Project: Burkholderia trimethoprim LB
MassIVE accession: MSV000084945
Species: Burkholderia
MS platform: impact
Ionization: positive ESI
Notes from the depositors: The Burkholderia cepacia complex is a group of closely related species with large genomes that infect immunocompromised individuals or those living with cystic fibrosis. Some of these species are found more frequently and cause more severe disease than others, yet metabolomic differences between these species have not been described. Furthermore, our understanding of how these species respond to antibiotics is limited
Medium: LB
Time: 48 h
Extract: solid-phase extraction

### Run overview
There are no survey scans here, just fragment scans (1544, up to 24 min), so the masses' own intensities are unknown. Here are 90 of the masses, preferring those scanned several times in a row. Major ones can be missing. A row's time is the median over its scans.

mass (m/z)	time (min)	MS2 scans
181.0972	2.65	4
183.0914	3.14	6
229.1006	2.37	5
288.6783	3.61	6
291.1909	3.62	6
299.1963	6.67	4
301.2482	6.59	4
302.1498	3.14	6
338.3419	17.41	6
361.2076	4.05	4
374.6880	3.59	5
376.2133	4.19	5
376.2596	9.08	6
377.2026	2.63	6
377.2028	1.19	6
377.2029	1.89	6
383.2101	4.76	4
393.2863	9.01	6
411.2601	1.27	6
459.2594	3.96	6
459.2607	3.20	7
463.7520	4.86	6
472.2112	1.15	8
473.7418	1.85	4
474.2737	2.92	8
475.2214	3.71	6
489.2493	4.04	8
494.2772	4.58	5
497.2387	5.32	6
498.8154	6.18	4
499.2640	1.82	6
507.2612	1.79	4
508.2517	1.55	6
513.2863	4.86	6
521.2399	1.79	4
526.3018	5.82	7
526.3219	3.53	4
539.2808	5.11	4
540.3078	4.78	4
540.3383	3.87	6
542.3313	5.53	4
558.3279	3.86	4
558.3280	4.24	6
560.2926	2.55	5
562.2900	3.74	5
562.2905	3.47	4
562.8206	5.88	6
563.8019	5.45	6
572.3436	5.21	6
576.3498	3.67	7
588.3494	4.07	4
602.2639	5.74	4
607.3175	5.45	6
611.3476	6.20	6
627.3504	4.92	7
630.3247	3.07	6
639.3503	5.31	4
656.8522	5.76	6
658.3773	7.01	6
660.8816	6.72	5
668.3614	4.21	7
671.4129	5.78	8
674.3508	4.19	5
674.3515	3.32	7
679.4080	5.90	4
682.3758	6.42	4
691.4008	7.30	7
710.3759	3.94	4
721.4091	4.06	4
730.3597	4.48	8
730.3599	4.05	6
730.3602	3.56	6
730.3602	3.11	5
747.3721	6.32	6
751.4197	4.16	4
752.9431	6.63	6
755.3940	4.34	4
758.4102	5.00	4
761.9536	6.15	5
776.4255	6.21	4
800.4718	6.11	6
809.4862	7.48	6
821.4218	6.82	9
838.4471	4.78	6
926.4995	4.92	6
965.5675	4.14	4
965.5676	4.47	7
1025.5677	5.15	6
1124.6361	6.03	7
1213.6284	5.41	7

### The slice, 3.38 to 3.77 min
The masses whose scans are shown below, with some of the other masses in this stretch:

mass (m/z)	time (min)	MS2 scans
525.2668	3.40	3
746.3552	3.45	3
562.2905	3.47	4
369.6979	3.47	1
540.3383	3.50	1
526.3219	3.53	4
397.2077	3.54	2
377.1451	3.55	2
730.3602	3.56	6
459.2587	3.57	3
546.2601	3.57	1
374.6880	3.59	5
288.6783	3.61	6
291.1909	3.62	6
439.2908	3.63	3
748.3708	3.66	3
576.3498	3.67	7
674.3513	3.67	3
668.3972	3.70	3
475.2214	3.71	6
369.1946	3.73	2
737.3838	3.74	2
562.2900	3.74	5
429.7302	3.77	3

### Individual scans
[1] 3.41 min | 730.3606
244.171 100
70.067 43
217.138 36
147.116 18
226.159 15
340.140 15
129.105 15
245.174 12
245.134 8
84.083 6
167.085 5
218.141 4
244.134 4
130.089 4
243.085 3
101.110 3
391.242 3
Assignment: C35H52N7O8S+; most likely C35H51N7O8S as [M+H]+. No structure assigned. Likely class: Carboxylic acids and derivatives.
Fragment ions: 147.116 = C11H15+; 226.159 = C16H20N+; 244.171 = C16H22NO+

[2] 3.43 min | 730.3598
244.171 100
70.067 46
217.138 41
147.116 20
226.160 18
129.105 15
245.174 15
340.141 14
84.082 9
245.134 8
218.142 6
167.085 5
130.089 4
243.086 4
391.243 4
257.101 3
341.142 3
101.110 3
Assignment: C35H52N7O8S+; most likely C35H51N7O8S as [M+H]+. No structure assigned. Likely class: Carboxylic acids and derivatives.
Fragment ions: 147.116 = C11H15+; 226.160 = C16H20N+

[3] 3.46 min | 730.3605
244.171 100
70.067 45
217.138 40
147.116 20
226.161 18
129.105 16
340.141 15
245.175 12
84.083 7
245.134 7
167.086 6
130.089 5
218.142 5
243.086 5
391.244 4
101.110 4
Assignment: C35H52N7O8S+; most likely C35H51N7O8S as [M+H]+. No structure assigned. Likely class: Carboxylic acids and derivatives.
Fragment ions: 147.116 = C11H15+

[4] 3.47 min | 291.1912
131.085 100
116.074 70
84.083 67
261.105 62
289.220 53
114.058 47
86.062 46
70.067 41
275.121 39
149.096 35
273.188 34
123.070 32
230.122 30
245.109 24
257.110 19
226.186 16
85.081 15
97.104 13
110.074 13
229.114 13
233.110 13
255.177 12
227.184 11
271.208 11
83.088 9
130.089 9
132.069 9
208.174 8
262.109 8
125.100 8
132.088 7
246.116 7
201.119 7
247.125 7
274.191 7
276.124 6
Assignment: The ion is C13H27N2O5+. This scan alone may not settle the call. Some main peaks are unassigned, so the spectrum may be mixed.

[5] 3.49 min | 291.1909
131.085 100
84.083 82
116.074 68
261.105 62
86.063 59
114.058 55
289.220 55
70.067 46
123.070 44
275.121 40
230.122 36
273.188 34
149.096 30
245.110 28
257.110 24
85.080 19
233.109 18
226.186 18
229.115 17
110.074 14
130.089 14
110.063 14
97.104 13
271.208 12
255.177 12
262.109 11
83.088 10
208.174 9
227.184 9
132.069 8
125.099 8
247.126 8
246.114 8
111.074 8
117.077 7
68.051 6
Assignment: The ion is C13H27N2O5+. This scan alone may not settle the call. Some main peaks are unassigned, so the spectrum may be mixed.

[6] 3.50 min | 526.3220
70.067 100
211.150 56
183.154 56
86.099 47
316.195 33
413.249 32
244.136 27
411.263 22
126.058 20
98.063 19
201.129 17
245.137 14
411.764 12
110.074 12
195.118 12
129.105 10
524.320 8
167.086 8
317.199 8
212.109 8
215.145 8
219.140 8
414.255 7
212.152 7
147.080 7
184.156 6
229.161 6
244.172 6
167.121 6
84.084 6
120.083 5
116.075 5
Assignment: The ion is C25H44N5O7+. This scan alone may not settle the call.

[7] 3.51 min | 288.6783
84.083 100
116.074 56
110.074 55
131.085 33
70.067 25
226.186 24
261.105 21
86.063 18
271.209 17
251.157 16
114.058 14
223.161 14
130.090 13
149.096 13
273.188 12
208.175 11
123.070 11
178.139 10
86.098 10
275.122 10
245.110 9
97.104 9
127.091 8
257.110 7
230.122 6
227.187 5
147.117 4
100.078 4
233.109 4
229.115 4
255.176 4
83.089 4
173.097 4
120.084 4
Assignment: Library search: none. Formula: undetermined.

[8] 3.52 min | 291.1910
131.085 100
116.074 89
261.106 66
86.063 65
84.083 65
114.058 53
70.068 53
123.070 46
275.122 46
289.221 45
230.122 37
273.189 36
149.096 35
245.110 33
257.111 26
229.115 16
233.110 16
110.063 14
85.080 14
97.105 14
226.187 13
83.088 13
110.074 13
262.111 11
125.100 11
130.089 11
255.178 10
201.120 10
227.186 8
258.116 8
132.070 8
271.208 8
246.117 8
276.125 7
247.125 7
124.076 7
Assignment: The ion is C13H27N2O5+. This scan alone may not settle the call. Some main peaks are unassigned, so the spectrum may be mixed.

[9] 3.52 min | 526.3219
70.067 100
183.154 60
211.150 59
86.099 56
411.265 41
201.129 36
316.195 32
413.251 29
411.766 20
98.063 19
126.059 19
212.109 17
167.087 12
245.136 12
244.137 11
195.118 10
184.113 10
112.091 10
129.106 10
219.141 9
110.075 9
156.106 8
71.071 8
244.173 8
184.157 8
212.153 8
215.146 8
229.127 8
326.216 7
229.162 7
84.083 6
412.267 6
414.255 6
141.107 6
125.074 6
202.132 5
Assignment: The ion is C25H44N5O7+. This scan alone may not settle the call.

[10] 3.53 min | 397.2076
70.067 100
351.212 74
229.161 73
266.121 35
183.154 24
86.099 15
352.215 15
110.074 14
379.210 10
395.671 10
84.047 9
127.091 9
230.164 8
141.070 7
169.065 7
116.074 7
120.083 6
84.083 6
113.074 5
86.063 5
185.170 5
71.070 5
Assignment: The ion is C18H29N4O6+. This scan alone may not settle the call.

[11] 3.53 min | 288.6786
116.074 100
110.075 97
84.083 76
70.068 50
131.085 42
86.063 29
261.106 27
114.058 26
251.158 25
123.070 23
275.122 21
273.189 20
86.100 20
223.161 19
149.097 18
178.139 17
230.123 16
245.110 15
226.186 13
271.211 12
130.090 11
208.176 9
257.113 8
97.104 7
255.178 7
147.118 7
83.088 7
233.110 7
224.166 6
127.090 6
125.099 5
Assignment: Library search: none. Formula: undetermined.

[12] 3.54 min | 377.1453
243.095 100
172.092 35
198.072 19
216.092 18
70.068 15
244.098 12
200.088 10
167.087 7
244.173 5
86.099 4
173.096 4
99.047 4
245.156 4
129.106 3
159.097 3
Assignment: Ion formula probably C17H21N4O6+.

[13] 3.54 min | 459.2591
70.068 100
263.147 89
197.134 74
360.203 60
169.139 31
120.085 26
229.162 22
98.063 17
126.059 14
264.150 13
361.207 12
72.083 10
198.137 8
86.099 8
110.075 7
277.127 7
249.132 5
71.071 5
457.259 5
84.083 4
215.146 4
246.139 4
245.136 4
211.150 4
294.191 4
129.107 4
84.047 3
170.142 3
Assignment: Ion formula probably C24H35N4O5+. This scan alone may not settle the call.

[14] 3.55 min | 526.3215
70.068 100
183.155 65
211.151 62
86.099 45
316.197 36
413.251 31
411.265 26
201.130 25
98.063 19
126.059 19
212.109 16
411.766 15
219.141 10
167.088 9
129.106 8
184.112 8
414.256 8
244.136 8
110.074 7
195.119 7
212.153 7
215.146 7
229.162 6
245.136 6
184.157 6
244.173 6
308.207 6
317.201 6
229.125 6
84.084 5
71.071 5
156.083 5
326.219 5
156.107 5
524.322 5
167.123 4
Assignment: Ion formula probably C25H44N5O7+. This scan alone may not settle the call. Some main peaks are unassigned, so the spectrum may be mixed.

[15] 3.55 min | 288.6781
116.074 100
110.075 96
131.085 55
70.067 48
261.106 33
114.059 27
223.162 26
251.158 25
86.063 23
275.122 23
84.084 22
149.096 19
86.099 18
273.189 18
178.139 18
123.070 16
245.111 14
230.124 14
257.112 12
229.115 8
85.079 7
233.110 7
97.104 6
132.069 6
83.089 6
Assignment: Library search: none. Formula: undetermined.

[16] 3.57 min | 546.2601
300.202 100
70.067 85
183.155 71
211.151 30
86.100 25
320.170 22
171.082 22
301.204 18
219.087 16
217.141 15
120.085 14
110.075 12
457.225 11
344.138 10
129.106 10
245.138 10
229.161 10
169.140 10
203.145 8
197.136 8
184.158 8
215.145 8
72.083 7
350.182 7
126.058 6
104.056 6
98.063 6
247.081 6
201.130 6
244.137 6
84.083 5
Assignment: Ion formula probably C23H40N5O8S+. This scan alone may not settle the call.

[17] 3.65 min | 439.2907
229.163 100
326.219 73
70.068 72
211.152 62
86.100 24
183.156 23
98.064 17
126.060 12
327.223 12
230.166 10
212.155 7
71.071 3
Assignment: The ion is C22H39N4O5+. This scan alone may not settle the call. Some main peaks are unassigned, so the spectrum may be mixed.

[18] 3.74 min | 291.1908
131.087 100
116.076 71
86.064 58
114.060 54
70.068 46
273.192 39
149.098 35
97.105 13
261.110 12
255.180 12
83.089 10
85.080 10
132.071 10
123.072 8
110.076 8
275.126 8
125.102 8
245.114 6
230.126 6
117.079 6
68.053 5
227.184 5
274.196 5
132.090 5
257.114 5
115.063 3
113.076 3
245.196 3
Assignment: The ion is C13H27N2O5+. This scan alone may not settle the call. Some main peaks are unassigned, so the spectrum may be mixed.

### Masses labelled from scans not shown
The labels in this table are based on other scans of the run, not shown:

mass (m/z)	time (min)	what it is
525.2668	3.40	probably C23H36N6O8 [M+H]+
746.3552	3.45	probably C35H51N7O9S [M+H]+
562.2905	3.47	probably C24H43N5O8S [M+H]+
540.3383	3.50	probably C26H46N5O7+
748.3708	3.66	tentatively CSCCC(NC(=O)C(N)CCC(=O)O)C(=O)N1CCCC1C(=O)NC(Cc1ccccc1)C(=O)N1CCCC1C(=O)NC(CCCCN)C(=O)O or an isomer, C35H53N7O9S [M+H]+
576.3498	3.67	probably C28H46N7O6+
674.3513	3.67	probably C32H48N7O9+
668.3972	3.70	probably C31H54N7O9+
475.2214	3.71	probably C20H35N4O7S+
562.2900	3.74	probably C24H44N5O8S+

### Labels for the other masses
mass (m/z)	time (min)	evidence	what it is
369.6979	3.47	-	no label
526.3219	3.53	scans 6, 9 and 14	probably C25H44N5O7+
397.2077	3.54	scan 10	probably C18H29N4O6+
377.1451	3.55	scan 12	tentatively C17H21N4O6+
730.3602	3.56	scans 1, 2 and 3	probably C35H51N7O8S [M+H]+
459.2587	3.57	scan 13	tentatively C24H35N4O5+
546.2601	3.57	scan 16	tentatively C23H40N5O8S+
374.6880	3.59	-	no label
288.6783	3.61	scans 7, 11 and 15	no label
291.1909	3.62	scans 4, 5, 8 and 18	probably C13H27N2O5+ (the spectrum may be mixed)
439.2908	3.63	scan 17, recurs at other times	probably C22H39N4O5+ (the spectrum may be mixed) (perhaps background, or a peak's tail)
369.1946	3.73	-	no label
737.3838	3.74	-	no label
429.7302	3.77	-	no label